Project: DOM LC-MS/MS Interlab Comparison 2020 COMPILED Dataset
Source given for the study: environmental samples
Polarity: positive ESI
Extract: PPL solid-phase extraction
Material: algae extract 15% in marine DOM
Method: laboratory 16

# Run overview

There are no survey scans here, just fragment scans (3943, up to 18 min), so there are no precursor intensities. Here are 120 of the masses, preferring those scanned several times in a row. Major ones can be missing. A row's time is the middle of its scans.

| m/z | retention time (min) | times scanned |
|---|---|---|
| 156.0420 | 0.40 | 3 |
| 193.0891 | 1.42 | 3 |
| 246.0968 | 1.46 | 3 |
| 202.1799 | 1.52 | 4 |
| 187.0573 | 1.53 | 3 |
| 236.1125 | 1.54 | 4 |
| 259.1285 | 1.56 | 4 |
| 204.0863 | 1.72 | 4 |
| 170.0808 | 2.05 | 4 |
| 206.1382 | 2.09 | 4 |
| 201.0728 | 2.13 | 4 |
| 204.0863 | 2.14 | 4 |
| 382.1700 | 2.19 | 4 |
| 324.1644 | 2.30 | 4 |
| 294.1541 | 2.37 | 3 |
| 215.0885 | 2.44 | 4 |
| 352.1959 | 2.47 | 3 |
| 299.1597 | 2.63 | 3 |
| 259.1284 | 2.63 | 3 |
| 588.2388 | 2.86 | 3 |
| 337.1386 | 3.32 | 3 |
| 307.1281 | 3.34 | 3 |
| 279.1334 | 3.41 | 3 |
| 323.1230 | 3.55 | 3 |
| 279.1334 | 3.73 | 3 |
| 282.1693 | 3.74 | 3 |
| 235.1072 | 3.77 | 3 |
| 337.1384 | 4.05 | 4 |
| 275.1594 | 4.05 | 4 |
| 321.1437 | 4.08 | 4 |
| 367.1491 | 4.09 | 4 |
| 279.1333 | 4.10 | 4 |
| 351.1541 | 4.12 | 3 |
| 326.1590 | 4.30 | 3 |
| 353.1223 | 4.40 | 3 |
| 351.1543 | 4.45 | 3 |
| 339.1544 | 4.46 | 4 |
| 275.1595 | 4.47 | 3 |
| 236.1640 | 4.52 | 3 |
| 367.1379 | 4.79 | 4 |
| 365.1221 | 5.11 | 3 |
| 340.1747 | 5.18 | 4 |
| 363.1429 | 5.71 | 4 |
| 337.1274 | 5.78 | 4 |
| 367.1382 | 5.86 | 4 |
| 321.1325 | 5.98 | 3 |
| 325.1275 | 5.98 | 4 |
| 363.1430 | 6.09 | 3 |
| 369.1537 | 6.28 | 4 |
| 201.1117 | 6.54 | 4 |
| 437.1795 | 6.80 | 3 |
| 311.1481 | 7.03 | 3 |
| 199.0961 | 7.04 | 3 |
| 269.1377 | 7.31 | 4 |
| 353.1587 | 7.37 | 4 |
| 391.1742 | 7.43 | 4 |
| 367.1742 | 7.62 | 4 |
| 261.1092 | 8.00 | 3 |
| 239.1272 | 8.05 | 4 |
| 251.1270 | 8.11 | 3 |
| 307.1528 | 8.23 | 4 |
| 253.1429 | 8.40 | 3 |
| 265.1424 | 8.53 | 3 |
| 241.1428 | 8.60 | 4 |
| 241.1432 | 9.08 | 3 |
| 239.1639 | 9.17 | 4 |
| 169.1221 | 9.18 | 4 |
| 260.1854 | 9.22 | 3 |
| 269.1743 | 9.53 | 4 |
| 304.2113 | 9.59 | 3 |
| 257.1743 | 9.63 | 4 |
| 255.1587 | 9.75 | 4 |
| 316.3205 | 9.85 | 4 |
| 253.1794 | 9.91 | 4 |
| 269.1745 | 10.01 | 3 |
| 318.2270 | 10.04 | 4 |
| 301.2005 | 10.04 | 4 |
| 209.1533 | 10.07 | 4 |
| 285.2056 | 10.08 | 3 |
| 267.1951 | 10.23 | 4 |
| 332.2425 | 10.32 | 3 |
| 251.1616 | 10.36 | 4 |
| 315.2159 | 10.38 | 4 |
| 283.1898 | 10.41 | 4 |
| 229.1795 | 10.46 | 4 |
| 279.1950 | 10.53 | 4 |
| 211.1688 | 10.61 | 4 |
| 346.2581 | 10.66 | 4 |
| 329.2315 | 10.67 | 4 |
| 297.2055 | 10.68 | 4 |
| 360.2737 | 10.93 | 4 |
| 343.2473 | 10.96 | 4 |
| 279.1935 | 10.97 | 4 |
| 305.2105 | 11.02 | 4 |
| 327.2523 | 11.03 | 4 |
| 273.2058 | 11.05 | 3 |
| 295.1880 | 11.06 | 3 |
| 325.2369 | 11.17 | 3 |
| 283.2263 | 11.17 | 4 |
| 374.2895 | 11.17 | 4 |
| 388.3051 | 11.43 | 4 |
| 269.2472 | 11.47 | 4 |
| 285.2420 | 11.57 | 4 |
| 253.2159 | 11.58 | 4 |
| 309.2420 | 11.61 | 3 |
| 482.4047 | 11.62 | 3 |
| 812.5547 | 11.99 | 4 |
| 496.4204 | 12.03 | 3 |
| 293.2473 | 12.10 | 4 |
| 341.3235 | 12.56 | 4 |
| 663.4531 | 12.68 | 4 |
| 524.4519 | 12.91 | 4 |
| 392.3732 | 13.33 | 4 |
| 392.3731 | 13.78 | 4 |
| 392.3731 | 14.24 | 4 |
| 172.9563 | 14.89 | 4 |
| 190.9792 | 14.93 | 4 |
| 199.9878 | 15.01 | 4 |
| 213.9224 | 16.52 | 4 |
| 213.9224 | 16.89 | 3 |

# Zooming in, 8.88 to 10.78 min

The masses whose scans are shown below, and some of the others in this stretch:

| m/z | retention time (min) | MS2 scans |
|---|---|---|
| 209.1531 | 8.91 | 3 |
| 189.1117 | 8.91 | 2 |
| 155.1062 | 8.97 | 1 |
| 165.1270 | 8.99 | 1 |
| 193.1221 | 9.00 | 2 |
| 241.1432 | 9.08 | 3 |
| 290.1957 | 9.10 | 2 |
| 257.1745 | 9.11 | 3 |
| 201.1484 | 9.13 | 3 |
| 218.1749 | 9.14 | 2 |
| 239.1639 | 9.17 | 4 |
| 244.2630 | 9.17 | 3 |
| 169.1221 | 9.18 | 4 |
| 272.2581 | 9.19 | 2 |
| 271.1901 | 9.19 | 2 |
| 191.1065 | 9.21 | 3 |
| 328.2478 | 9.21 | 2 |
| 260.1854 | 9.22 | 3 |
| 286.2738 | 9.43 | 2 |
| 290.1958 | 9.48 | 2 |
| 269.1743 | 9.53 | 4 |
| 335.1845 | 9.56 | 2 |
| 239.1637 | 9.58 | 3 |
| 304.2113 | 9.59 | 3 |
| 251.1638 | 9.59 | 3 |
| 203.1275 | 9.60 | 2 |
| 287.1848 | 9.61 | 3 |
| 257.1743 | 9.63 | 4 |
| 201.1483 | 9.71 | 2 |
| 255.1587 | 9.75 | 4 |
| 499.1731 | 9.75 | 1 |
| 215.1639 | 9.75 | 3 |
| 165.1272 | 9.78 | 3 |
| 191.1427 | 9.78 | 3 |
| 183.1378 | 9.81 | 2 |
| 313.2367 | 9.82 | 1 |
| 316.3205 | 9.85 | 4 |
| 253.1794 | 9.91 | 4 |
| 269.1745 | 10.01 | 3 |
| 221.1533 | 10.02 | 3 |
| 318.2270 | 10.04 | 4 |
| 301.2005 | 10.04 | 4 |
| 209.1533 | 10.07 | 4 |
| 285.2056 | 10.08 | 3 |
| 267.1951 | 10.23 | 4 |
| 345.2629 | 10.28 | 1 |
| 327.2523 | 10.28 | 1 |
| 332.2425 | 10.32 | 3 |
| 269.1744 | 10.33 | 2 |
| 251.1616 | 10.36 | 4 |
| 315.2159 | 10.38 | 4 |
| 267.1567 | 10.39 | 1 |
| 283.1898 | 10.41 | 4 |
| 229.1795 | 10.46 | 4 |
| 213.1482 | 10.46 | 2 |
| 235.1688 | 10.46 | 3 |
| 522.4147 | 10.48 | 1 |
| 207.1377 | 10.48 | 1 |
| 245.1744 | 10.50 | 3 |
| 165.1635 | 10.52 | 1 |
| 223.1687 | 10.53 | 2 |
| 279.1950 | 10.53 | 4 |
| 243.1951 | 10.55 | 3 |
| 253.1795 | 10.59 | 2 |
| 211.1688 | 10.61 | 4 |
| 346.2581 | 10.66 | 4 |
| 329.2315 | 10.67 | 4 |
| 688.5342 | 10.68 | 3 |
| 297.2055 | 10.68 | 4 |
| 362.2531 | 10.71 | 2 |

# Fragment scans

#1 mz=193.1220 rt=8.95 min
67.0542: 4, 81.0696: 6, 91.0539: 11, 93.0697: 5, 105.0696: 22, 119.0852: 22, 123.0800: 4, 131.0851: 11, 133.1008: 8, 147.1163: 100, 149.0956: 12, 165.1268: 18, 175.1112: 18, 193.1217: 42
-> Ion formula C12H17O2+; adduct and structure open. Estimated probability 1.00.
Peak formulas, by exact mass:
- 81.0696 = C6H9+
- 91.0539 = C7H7+
- 93.0697 = C7H9+
- 105.0696 = C8H9+ (C4H8O2 lost)
- 119.0852 = C9H11+ (C3H6O2 lost)
- 131.0851 = C10H11+ (C2H6O2 lost)
- 133.1008 = C10H13+ (C2H4O2 lost)
- 147.1163 = C11H15+ (CH2O2 lost)
- 149.0956 = C10H13O+ (C2H4O lost)
- 165.1268 = C11H17O+ (CO lost)
- 175.1112 = C12H15O+ (H2O lost)
- 193.1217 = C12H17O2+ (precursor)

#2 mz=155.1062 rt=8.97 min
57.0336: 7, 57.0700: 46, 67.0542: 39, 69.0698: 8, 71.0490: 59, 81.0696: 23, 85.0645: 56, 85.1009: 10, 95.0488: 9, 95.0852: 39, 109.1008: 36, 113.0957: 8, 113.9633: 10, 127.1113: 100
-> Ion formula C9H15O2+; adduct and structure open. Estimated probability 1.00.
Peak formulas, by exact mass:
- 57.0336 = C3H5O+ (C6H10O lost)
- 57.0700 = C4H9+ (C5H6O2 lost)
- 67.0542 = C5H7+ (C4H8O2 lost)
- 69.0698 = C5H9+ (C4H6O2 lost)
- 71.0490 = C4H7O+ (C5H8O lost)
- 81.0696 = C6H9+ (C3H6O2 lost)
- 85.0645 = C5H9O+ (C4H6O lost)
- 85.1009 = C6H13+ (C3H2O2 lost)
- 95.0488 = C6H7O+ (C3H8O lost)
- 95.0852 = C7H11+ (C2H4O2 lost)
- 109.1008 = C8H13+ (CH2O2 lost)
- 113.0957 = C7H13O+ (C2H2O lost)
- 127.1113 = C8H15O+ (CO lost)

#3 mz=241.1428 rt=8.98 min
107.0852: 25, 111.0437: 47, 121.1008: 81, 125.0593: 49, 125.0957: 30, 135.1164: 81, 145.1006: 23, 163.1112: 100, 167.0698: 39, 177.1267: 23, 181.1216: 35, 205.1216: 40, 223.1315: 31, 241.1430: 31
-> Ion formula C13H21O4+; adduct and structure open. Estimated probability 1.00.
Peak formulas, by exact mass:
- 107.0852 = C8H11+
- 111.0437 = C6H7O2+
- 121.1008 = C9H13+
- 125.0593 = C7H9O2+
- 125.0957 = C8H13O+
- 135.1164 = C10H15+
- 145.1006 = C11H13+
- 163.1112 = C11H15O+ (C2H6O3 lost)
- 167.0698 = C9H11O3+ (C4H10O lost)
- 177.1267 = C12H17O+ (CH2O2 + H2O lost)
- 181.1216 = C11H17O2+ (C2H4O2 lost)
- 205.1216 = C13H17O2+ (2 H2O lost)
- 223.1315 = C13H19O3+ (H2O lost)
- 241.1430 = C13H21O4+ (precursor)

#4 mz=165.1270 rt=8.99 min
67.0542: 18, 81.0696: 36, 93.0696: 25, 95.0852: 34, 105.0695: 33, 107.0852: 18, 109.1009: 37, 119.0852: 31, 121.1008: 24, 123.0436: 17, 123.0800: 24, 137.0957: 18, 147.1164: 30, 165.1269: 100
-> Ion formula C11H17O+; adduct and structure open. Estimated probability 1.00.
Peak formulas, by exact mass:
- 67.0542 = C5H7+ (C6H10O lost)
- 81.0696 = C6H9+ (C5H8O lost)
- 93.0696 = C7H9+ (C4H8O lost)
- 95.0852 = C7H11+ (C4H6O lost)
- 105.0695 = C8H9+ (C3H8O lost)
- 107.0852 = C8H11+ (C3H6O lost)
- 109.1009 = C8H13+ (C3H4O lost)
- 119.0852 = C9H11+ (C2H6O lost)
- 121.1008 = C9H13+ (C2H4O lost)
- 123.0800 = C8H11O+ (C3H6 lost)
- 137.0957 = C9H13O+ (C2H4 lost)
- 147.1164 = C11H15+ (H2O lost)
- 165.1269 = C11H17O+ (precursor)

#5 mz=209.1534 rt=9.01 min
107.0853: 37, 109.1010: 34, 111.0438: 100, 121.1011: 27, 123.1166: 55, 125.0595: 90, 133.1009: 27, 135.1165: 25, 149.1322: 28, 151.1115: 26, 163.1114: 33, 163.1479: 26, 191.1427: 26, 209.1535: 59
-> Ion formula C13H21O2+; adduct and structure open. Estimated probability 1.00.
Peak formulas, by exact mass:
- 107.0853 = C8H11+
- 109.1010 = C8H13+
- 111.0438 = C6H7O2+ (C7H14 lost)
- 121.1011 = C9H13+ (C4H8O2 lost)
- 123.1166 = C9H15+ (C4H6O2 lost)
- 125.0595 = C7H9O2+ (C6H12 lost)
- 133.1009 = C10H13+ (C3H8O2 lost)
- 135.1165 = C10H15+ (C3H6O2 lost)
- 149.1322 = C11H17+ (C2H4O2 lost)
- 151.1115 = C10H15O+ (C3H6O lost)
- 163.1114 = C11H15O+ (C2H6O lost)
- 163.1479 = C12H19+ (CH2O2 lost)
- 191.1427 = C13H19O+ (H2O lost)
- 209.1535 = C13H21O2+ (precursor)

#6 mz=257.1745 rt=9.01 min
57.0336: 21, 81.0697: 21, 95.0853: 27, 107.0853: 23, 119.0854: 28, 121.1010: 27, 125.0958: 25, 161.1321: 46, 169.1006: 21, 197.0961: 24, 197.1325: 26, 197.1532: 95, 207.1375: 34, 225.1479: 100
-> C14H25O4+; most likely C14H24O4 as [M+H]+. No structure assigned. Estimated probability 0.87.
Peak formulas, by exact mass:
- 57.0336 = C3H5O+
- 81.0697 = C6H9+
- 95.0853 = C7H11+
- 107.0853 = C8H11+
- 119.0854 = C9H11+
- 121.1010 = C9H13+
- 125.0958 = C8H13O+
- 161.1321 = C12H17+
- 169.1006 = C13H13+
- 197.1532 = C12H21O2+ (C2H4O2 lost)
- 207.1375 = C13H19O2+
- 225.1479 = C13H21O3+ (CH4O lost)

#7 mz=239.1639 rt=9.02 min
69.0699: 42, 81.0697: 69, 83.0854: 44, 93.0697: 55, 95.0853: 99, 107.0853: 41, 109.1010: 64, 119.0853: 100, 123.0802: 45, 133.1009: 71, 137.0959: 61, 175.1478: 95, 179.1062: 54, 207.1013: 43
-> Elutes with scan 6, and the two masses fit one molecule, C14H24O4, as [M+H]+ there and [M+H-H2O]+ here. That would make the ion C14H23O3+.
Peak formulas, by exact mass:
- 69.0699 = C5H9+
- 81.0697 = C6H9+
- 83.0854 = C6H11+
- 93.0697 = C7H9+
- 95.0853 = C7H11+
- 107.0853 = C8H11+
- 109.1010 = C8H13+
- 119.0853 = C9H11+
- 123.0802 = C8H11O+
- 133.1009 = C10H13+
- 137.0959 = C9H13O+
- 175.1478 = C13H19+ (CH2O2 + H2O lost)

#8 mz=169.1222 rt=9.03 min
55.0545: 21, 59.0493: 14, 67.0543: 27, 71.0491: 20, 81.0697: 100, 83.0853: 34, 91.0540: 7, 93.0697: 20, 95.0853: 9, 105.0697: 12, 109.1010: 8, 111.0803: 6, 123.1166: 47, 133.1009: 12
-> Ion formula C10H17O2+; adduct and structure open. Possibly formed in the source. Estimated probability 1.00.
Peak formulas, by exact mass:
- 55.0545 = C4H7+
- 59.0493 = C3H7O+
- 67.0543 = C5H7+
- 71.0491 = C4H7O+ (C6H10O lost)
- 81.0697 = C6H9+ (C4H8O2 lost)
- 83.0853 = C6H11+ (C4H6O2 lost)
- 91.0540 = C7H7+
- 93.0697 = C7H9+ (C3H8O2 lost)
- 95.0853 = C7H11+ (C3H6O2 lost)
- 105.0697 = C8H9+
- 109.1010 = C8H13+ (C2H4O2 lost)
- 111.0803 = C7H11O+ (C3H6O lost)
- 123.1166 = C9H15+ (CH2O2 lost)
- 133.1009 = C10H13+ (2 H2O lost)

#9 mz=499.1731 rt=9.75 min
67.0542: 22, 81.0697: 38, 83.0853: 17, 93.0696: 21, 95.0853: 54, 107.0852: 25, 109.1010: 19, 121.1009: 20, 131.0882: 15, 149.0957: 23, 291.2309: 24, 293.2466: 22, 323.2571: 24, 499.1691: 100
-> Ion C25H32KO8+; neutral C25H32O8, RDBE 10; structure open.
Peak formulas, by exact mass:
- 67.0542 = C5H7+
- 81.0697 = C6H9+
- 83.0853 = C6H11+
- 93.0696 = C7H9+
- 95.0853 = C7H11+
- 107.0852 = C8H11+
- 109.1010 = C8H13+
- 121.1009 = C9H13+
- 149.0957 = C10H13O+
- 499.1691 = C25H32KO8+ (precursor)

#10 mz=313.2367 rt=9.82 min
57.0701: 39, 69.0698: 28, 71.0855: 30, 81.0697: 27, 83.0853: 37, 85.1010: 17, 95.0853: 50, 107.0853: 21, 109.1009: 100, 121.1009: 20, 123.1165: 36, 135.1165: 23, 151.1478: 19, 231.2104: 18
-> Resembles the [M+H-H2O]+ spectrum of MG 16:1 (m/z 311.2581); the precursor differs by +O -CH2. Ion formula C18H33O4+. Treat the relationship as a lead only.
Peak formulas, by exact mass:
- 57.0701 = C4H9+
- 69.0698 = C5H9+
- 71.0855 = C5H11+
- 81.0697 = C6H9+
- 83.0853 = C6H11+
- 85.1010 = C6H13+
- 95.0853 = C7H11+
- 107.0853 = C8H11+
- 109.1009 = C8H13+
- 121.1009 = C9H13+
- 123.1165 = C9H15+
- 135.1165 = C10H15+
- 151.1478 = C11H19+

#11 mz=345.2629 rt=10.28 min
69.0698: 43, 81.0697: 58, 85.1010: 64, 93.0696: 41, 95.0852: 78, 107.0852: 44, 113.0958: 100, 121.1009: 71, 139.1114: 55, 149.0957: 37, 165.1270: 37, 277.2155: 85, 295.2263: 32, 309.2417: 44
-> A weak lead: FA 18:1;O3 methyl ester, C19H36O5, [M+H]+. Estimated probability 0.51.
Peak formulas, by exact mass:
- 69.0698 = C5H9+
- 81.0697 = C6H9+
- 85.1010 = C6H13+
- 93.0696 = C7H9+
- 95.0852 = C7H11+
- 107.0852 = C8H11+
- 113.0958 = C7H13O+
- 121.1009 = C9H13+
- 139.1114 = C9H15O+
- 149.0957 = C10H13O+
- 165.1270 = C11H17O+
- 277.2155 = C18H29O2+
- 295.2263 = C18H31O3+
- 309.2417 = C19H33O3+ (2 H2O lost)

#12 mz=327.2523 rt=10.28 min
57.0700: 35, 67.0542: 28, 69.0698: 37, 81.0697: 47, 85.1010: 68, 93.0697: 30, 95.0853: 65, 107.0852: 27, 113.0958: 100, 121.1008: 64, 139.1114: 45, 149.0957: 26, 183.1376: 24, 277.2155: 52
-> Comes out with scan 11, and the two masses fit one molecule, C19H36O5, as [M+H]+ there and [M+H-H2O]+ here. So this ion is probably C19H35O4+.
Peak formulas, by exact mass:
- 57.0700 = C4H9+
- 67.0542 = C5H7+
- 69.0698 = C5H9+
- 81.0697 = C6H9+
- 85.1010 = C6H13+
- 93.0697 = C7H9+
- 95.0853 = C7H11+
- 107.0852 = C8H11+
- 113.0958 = C7H13O+
- 121.1008 = C9H13+
- 139.1114 = C9H15O+
- 149.0957 = C10H13O+
- 183.1376 = C11H19O2+

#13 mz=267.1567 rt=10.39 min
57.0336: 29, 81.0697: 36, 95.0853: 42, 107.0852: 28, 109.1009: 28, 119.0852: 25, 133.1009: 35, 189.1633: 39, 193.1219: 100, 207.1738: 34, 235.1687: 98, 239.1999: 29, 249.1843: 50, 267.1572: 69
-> C13H24NaO4+; most likely C13H24O4 as [M+Na]+. No structure assigned. This ion alone may not settle the call. Estimated probability 0.91.
Peak formulas, by exact mass:
- 57.0336 = C3H5O+
- 81.0697 = C6H9+
- 95.0853 = C7H11+
- 107.0852 = C8H11+
- 109.1009 = C8H13+
- 119.0852 = C9H11+
- 133.1009 = C10H13+
- 193.1219 = C12H17O2+
- 267.1572 = C13H24NaO4+ (precursor)

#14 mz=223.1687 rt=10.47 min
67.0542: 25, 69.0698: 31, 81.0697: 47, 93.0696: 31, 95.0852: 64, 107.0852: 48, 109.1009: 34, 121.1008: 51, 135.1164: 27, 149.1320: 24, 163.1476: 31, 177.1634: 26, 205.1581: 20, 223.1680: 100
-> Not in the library, but it fragments like b-Caryophyllene oxide (C=C1CCC2OC2(C)CCC2C1CC2(C)C) offset by +1.9793 = +O -CH2. Ion C14H23O2+, neutral C14H22O2. The scaffold is a hypothesis.
Peak formulas, by exact mass:
- 67.0542 = C5H7+
- 69.0698 = C5H9+
- 81.0697 = C6H9+
- 93.0696 = C7H9+
- 95.0852 = C7H11+
- 107.0852 = C8H11+
- 109.1009 = C8H13+
- 121.1008 = C9H13+
- 135.1164 = C10H15+ (C4H8O2 lost)
- 149.1320 = C11H17+ (C3H6O2 lost)
- 163.1476 = C12H19+ (C2H4O2 lost)
- 177.1634 = C13H21+ (CH2O2 lost)
- 205.1581 = C14H21O+ (H2O lost)
- 223.1680 = C14H23O2+ (precursor)

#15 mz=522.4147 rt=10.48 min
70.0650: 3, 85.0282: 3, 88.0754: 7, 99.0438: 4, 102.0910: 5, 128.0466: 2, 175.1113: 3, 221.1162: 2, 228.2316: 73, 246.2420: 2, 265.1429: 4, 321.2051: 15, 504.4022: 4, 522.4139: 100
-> Tentative composition C31H56NO5+. Estimated probability 0.64.
Peak formulas, by exact mass:
- 85.0282 = C4H5O2+
- 88.0754 = C4H10NO+
- 99.0438 = C5H7O2+
- 102.0910 = C5H12NO+
- 228.2316 = C14H30NO+
- 265.1429 = C15H21O4+
- 321.2051 = C19H29O4+
- 504.4022 = C31H54NO4+ (H2O lost)
- 522.4139 = C31H56NO5+ (precursor)

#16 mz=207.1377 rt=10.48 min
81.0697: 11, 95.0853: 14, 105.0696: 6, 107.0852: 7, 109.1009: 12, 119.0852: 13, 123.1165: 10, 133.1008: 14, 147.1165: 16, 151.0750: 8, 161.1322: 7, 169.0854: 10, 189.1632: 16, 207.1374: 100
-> Ion formula C13H19O2+; adduct and structure open. Estimated probability 0.99.
Peak formulas, by exact mass:
- 81.0697 = C6H9+
- 95.0853 = C7H11+
- 105.0696 = C8H9+
- 107.0852 = C8H11+
- 109.1009 = C8H13+ (C5H6O2 lost)
- 119.0852 = C9H11+ (C4H8O2 lost)
- 123.1165 = C9H15+ (C4H4O2 lost)
- 133.1008 = C10H13+ (C3H6O2 lost)
- 147.1165 = C11H15+ (C2H4O2 lost)
- 151.0750 = C9H11O2+ (C4H8 lost)
- 161.1322 = C12H17+ (CH2O2 lost)
- 207.1374 = C13H19O2+ (precursor)

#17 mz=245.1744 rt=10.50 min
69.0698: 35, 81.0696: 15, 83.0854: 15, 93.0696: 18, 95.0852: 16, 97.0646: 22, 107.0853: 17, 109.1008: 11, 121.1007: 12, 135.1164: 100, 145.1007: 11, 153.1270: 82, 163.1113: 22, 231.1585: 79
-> C13H25O4+; most likely C13H24O4 as [M+H]+. No structure assigned. Estimated probability 0.99.
Candidates for C13H24O4 [M+H]+, with the chance of each:
- 14% Dimethyl undecanedioate, COC(=O)CCCCCCCCCC(=O)OC
- 4% 12-methoxy-12-oxododecanoic acid, COC(=O)CCCCCCCCCCC(=O)O
- 82% other
Peak formulas, by exact mass:
- 69.0698 = C5H9+
- 81.0696 = C6H9+
- 83.0854 = C6H11+
- 93.0696 = C7H9+
- 95.0852 = C7H11+
- 97.0646 = C6H9O+
- 107.0853 = C8H11+
- 109.1008 = C8H13+
- 121.1007 = C9H13+
- 135.1164 = C10H15+
- 145.1007 = C11H13+
- 153.1270 = C10H17O+ (C3H8O3 lost)
- 163.1113 = C11H15O+
- 231.1585 = C12H23O4+ (CH2 lost)

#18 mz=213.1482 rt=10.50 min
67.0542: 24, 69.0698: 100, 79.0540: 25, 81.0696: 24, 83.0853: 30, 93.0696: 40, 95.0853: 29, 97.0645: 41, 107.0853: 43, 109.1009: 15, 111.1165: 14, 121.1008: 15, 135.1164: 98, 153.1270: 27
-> Ion formula C12H21O3+; adduct and structure open. Estimated probability 1.00.
Peak formulas, by exact mass:
- 67.0542 = C5H7+
- 69.0698 = C5H9+
- 79.0540 = C6H7+
- 81.0696 = C6H9+
- 83.0853 = C6H11+
- 93.0696 = C7H9+
- 95.0853 = C7H11+
- 97.0645 = C6H9O+
- 107.0853 = C8H11+
- 109.1009 = C8H13+
- 111.1165 = C8H15+
- 121.1008 = C9H13+ (C3H8O3 lost)
- 135.1164 = C10H15+ (C2H6O3 lost)
- 153.1270 = C10H17O+ (C2H4O2 lost)

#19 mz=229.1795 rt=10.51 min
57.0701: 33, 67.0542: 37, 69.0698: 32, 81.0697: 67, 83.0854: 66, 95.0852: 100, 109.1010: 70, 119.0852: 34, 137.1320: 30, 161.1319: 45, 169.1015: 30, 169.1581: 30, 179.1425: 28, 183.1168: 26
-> Ion formula C13H25O3+; adduct and structure open. Estimated probability 1.00.
Peak formulas, by exact mass:
- 57.0701 = C4H9+
- 67.0542 = C5H7+
- 69.0698 = C5H9+
- 81.0697 = C6H9+
- 83.0854 = C6H11+
- 95.0852 = C7H11+
- 109.1010 = C8H13+
- 119.0852 = C9H11+
- 137.1320 = C10H17+ (C3H8O3 lost)
- 161.1319 = C12H17+
- 169.1581 = C11H21O+ (C2H4O2 lost)
- 179.1425 = C12H19O+

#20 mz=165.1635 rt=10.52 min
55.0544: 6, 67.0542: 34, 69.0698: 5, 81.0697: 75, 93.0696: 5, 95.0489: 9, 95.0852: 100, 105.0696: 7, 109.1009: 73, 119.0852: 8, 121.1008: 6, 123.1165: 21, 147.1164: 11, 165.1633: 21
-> Ion formula C12H21+; adduct and structure open. Estimated probability 1.00.
Candidates for C12H22O [M+H-H2O]+, with the chance of each:
- 6% Geosmin, CC1CCCC2(C)CCCCC12O
- 6% dodeca-3,5-dien-2-ol, CCCCCCC=CC=CC(C)O
- 3% CCC=CC=CC(O)CCCCC (in silico)
- 85% other
Peak formulas, by exact mass:
- 55.0544 = C4H7+
- 67.0542 = C5H7+ (C7H14 lost)
- 69.0698 = C5H9+ (C7H12 lost)
- 81.0697 = C6H9+ (C6H12 lost)
- 93.0696 = C7H9+ (C5H12 lost)
- 95.0852 = C7H11+ (C5H10 lost)
- 109.1009 = C8H13+ (C4H8 lost)
- 121.1008 = C9H13+ (C3H8 lost)
- 123.1165 = C9H15+ (C3H6 lost)
- 165.1633 = C12H21+ (precursor)

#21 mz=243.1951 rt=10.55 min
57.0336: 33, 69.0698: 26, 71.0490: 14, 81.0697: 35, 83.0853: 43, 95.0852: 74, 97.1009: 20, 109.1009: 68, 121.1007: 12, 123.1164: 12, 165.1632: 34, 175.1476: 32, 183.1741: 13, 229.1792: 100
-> C14H27O3+; most likely C14H26O3 as [M+H]+. No structure assigned. Estimated probability 0.99.
Candidates for C14H26O3 [M+H]+, with the chance of each:
- 14% methyl 11-oxotridecanoate, CCC(=O)CCCCCCCCCC(=O)OC
- 86% other
Peak formulas, by exact mass:
- 57.0336 = C3H5O+
- 69.0698 = C5H9+
- 71.0490 = C4H7O+
- 81.0697 = C6H9+
- 83.0853 = C6H11+
- 95.0852 = C7H11+
- 97.1009 = C7H13+
- 109.1009 = C8H13+
- 121.1007 = C9H13+
- 123.1164 = C9H15+
- 165.1632 = C12H21+ (C2H6O3 lost)
- 175.1476 = C13H19+
- 183.1741 = C12H23O+ (C2H4O2 lost)
- 229.1792 = C13H25O3+ (CH2 lost)

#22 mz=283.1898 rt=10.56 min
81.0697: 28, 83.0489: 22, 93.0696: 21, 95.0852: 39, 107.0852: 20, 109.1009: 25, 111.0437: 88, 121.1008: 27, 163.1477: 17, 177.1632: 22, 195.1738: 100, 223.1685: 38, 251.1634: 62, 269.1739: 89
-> Ion formula C16H27O4+; adduct and structure open. Estimated probability 0.99.
Peak formulas, by exact mass:
- 81.0697 = C6H9+
- 83.0489 = C5H7O+
- 93.0696 = C7H9+
- 95.0852 = C7H11+
- 107.0852 = C8H11+
- 109.1009 = C8H13+
- 111.0437 = C6H7O2+
- 121.1008 = C9H13+
- 163.1477 = C12H19+
- 177.1632 = C13H21+
- 195.1738 = C13H23O+ (C3H4O3 lost)
- 223.1685 = C14H23O2+ (C2H4O2 lost)
- 251.1634 = C15H23O3+ (CH4O lost)
- 269.1739 = C15H25O4+ (CH2 lost)

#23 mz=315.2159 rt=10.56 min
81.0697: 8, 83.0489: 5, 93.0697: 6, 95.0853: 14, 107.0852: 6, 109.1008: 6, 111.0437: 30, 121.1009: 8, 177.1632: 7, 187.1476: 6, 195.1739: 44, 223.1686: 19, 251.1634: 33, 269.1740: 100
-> C17H31O5+; most likely C17H30O5 as [M+H]+. No structure assigned. Estimated probability 0.87.
Peak formulas, by exact mass:
- 81.0697 = C6H9+
- 83.0489 = C5H7O+
- 93.0697 = C7H9+
- 95.0853 = C7H11+
- 107.0852 = C8H11+
- 109.1008 = C8H13+
- 111.0437 = C6H7O2+
- 121.1009 = C9H13+
- 177.1632 = C13H21+
- 187.1476 = C14H19+
- 195.1739 = C13H23O+
- 223.1686 = C14H23O2+ (C3H8O3 lost)
- 251.1634 = C15H23O3+
- 269.1740 = C15H25O4+ (C2H6O lost)

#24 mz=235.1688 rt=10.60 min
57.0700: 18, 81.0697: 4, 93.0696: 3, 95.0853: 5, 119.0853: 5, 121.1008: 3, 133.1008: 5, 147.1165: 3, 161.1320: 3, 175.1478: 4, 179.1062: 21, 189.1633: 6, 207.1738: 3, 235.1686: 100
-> Ion formula C15H23O2+; adduct and structure open. Estimated probability 1.00.
Peak formulas, by exact mass:
- 57.0700 = C4H9+
- 81.0697 = C6H9+
- 93.0696 = C7H9+
- 95.0853 = C7H11+
- 119.0853 = C9H11+
- 121.1008 = C9H13+
- 133.1008 = C10H13+
- 147.1165 = C11H15+ (C4H8O2 lost)
- 161.1320 = C12H17+ (C3H6O2 lost)
- 175.1478 = C13H19+ (C2H4O2 lost)
- 179.1062 = C11H15O2+ (C4H8 lost)
- 189.1633 = C14H21+ (CH2O2 lost)
- 207.1738 = C14H23O+ (CO lost)
- 235.1686 = C15H23O2+ (precursor)

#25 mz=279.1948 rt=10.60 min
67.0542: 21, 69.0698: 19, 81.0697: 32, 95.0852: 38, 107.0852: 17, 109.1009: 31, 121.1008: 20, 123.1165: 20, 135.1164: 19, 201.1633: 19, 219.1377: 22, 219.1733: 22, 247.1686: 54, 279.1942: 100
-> Ion formula C17H27O3+; adduct and structure open. Estimated probability 1.00.
Peak formulas, by exact mass:
- 67.0542 = C5H7+
- 69.0698 = C5H9+
- 81.0697 = C6H9+
- 95.0852 = C7H11+
- 107.0852 = C8H11+
- 109.1009 = C8H13+
- 121.1008 = C9H13+
- 123.1165 = C9H15+
- 135.1164 = C10H15+
- 201.1633 = C15H21+ (C2H6O3 lost)
- 219.1377 = C14H19O2+ (C3H8O lost)
- 219.1733 = C15H23O+ (C2H4O2 lost)
- 247.1686 = C16H23O2+ (CH4O lost)
- 279.1942 = C17H27O3+ (precursor)

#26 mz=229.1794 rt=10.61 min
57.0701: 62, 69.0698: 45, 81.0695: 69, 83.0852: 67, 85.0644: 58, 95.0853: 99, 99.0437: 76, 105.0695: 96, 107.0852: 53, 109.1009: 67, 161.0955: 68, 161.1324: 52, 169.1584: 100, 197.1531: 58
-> C13H25O3+; most likely C13H24O3 as [M+H]+. No structure assigned. Estimated probability 0.93.
Peak formulas, by exact mass:
- 57.0701 = C4H9+
- 69.0698 = C5H9+
- 81.0695 = C6H9+
- 83.0852 = C6H11+
- 85.0644 = C5H9O+
- 95.0853 = C7H11+
- 99.0437 = C5H7O2+
- 105.0695 = C8H9+
- 107.0852 = C8H11+
- 109.1009 = C8H13+
- 161.1324 = C12H17+
- 169.1584 = C11H21O+ (C2H4O2 lost)
- 197.1531 = C12H21O2+ (CH4O lost)

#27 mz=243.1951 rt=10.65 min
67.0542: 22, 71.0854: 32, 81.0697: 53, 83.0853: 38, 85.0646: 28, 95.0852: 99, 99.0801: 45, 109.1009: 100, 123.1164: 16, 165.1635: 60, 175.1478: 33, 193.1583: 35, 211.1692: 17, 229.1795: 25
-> C14H27O3+; most likely C14H26O3 as [M+H]+. No structure assigned. Estimated probability 0.99.
Candidates for C14H26O3 [M+H]+, with the chance of each:
- 9% methyl 8-oxotridecanoate, CCCCCC(=O)CCCCCCC(=O)OC
- 4% methyl 12-oxotridecanoate, COC(=O)CCCCCCCCCCC(C)=O
- 4% methyl 9-oxotridecanoate, CCCCC(=O)CCCCCCCC(=O)OC
- 83% other
Peak formulas, by exact mass:
- 67.0542 = C5H7+
- 71.0854 = C5H11+
- 81.0697 = C6H9+
- 83.0853 = C6H11+
- 85.0646 = C5H9O+
- 95.0852 = C7H11+
- 99.0801 = C6H11O+
- 109.1009 = C8H13+
- 123.1164 = C9H15+
- 165.1635 = C12H21+ (C2H6O3 lost)
- 175.1478 = C13H19+
- 193.1583 = C13H21O+
- 211.1692 = C13H23O2+ (CH4O lost)
- 229.1795 = C13H25O3+ (CH2 lost)

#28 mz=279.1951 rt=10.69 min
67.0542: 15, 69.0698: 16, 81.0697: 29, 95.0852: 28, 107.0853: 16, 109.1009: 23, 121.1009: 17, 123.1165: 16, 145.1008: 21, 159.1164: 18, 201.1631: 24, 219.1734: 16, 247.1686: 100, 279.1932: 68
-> Ion formula C17H27O3+; adduct and structure open. Estimated probability 0.99.
Peak formulas, by exact mass:
- 67.0542 = C5H7+
- 69.0698 = C5H9+
- 81.0697 = C6H9+
- 95.0852 = C7H11+
- 107.0853 = C8H11+
- 109.1009 = C8H13+
- 121.1009 = C9H13+
- 123.1165 = C9H15+
- 145.1008 = C11H13+
- 159.1164 = C12H15+
- 201.1631 = C15H21+ (C2H6O3 lost)
- 219.1734 = C15H23O+ (C2H4O2 lost)
- 247.1686 = C16H23O2+ (CH4O lost)
- 279.1932 = C17H27O3+ (precursor)

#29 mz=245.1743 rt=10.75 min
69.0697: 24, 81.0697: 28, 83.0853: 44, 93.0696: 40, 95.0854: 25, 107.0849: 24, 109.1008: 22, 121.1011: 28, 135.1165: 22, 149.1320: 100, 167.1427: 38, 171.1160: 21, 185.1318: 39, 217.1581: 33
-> Ion formula C13H25O4+; adduct and structure open. Estimated probability 1.00.
Peak formulas, by exact mass:
- 69.0697 = C5H9+
- 81.0697 = C6H9+
- 83.0853 = C6H11+
- 93.0696 = C7H9+
- 95.0854 = C7H11+
- 107.0849 = C8H11+
- 109.1008 = C8H13+
- 121.1011 = C9H13+
- 135.1165 = C10H15+
- 149.1320 = C11H17+
- 167.1427 = C11H19O+ (C2H6O3 lost)

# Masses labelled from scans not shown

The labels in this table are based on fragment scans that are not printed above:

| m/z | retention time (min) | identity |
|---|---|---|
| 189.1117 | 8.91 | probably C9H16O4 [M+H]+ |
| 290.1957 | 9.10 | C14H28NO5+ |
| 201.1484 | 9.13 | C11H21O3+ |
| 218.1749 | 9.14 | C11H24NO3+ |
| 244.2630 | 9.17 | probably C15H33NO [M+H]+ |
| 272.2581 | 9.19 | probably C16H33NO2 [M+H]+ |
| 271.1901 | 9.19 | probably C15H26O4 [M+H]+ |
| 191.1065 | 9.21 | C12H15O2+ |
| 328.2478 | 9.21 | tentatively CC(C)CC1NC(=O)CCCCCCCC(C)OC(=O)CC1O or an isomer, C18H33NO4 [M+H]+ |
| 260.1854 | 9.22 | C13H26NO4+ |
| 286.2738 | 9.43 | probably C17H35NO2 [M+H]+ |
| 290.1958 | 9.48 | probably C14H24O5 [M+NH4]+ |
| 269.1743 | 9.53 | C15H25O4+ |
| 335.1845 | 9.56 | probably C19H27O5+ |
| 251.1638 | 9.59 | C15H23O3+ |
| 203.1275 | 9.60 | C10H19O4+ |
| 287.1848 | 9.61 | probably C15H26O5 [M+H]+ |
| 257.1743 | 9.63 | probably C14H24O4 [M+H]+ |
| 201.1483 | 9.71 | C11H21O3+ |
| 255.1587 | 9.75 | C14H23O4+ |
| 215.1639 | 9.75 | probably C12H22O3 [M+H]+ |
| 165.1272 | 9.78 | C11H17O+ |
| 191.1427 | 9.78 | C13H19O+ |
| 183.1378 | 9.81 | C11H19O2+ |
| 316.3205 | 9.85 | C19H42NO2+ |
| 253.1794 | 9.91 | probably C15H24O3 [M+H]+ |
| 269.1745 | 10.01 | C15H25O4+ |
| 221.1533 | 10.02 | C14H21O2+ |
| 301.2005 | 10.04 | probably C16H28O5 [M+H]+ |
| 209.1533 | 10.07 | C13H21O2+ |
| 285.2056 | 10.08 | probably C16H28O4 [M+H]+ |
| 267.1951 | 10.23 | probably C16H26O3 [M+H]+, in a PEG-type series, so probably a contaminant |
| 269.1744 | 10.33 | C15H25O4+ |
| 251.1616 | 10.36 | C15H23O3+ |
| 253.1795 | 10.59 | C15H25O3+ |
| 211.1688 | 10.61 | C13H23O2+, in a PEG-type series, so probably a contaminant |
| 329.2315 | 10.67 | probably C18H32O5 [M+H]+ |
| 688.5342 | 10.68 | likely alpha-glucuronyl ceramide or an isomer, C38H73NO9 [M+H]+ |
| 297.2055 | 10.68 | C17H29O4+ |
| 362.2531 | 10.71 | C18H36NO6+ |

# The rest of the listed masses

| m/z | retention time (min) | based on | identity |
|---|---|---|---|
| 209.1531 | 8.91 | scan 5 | C13H21O2+ |
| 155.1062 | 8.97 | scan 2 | C9H15O2+ |
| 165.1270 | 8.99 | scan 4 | C11H17O+ |
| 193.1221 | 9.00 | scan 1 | C12H17O2+ |
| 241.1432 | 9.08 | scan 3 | C13H21O4+ |
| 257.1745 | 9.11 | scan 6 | probably C14H24O4 [M+H]+ |
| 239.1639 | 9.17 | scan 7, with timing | probably [M+H-H2O]+ of the molecule that gives 257.1745 (C14H24O4) |
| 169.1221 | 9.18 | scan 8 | C10H17O2+ |
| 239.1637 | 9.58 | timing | probably [M+H-H2O]+ of the molecule that gives 257.1743 (C14H24O4) |
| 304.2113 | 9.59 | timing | probably [M+NH4]+ of the molecule that gives 287.1848 (C15H26O5) |
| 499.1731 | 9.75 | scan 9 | C25H32KO8+ |
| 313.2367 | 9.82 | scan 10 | C18H33O4+ |
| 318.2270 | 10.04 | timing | probably [M+NH4]+ of the molecule that gives 301.2005 (C16H28O5) |
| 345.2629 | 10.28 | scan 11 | tentatively FA 18:1;O3 methyl ester, C19H36O5 [M+H]+ |
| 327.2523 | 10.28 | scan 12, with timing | probably [M+H-H2O]+ of the molecule that gives 345.2629 (tentatively FA 18:1;O3 methyl ester) |
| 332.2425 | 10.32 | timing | probably [M+NH4]+ of the molecule that gives 315.2159 (C17H30O5) |
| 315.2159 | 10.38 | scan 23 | probably C17H30O5 [M+H]+ |
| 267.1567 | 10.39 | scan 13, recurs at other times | probably C13H24O4 [M+Na]+ (perhaps background, or a peak's tail) |
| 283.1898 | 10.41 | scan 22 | C16H27O4+ |
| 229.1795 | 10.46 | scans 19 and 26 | probably C13H24O3 [M+H]+ |
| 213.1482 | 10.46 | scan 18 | C12H21O3+ |
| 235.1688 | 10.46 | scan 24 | C15H23O2+ |
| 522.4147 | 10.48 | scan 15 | tentatively C31H56NO5+ |
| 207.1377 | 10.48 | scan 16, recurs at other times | C13H19O2+ (perhaps background, or a peak's tail) |
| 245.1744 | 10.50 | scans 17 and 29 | probably C13H24O4 [M+H]+ |
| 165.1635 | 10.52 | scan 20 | C12H21+ |
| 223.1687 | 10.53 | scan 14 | C14H23O2+, in a PEG-type series, so probably a contaminant |
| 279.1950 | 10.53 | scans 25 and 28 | C17H27O3+ |
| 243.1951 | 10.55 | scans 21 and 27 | probably C14H26O3 [M+H]+ |
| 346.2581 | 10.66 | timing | probably [M+NH4]+ of the molecule that gives 329.2315 (C18H32O5) |

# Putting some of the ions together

- At 9.11 min, 2 masses probably come from one molecule, C14H24O4: 257.1745 [M+H]+ and 239.1639 [M+H-H2O]+.
- At 9.61 min, 2 masses probably come from one molecule, C15H26O5: 287.1848 [M+H]+ and 304.2113 [M+NH4]+.
- At 9.63 min, 2 masses probably come from one molecule, C14H24O4: 257.1743 [M+H]+ and 239.1637 [M+H-H2O]+.
- At 10.04 min, 2 masses probably come from one molecule, C16H28O5: 301.2005 [M+H]+ and 318.2270 [M+NH4]+.
- At 10.28 min, 2 masses probably come from one molecule, tentatively FA 18:1;O3 methyl ester (C19H36O5): 345.2629 [M+H]+ and 327.2523 [M+H-H2O]+.
- At 10.38 min, 2 masses probably come from one molecule, C17H30O5: 315.2159 [M+H]+ and 332.2425 [M+NH4]+.
- At 10.67 min, 2 masses probably come from one molecule, C18H32O5: 329.2315 [M+H]+ and 346.2581 [M+NH4]+.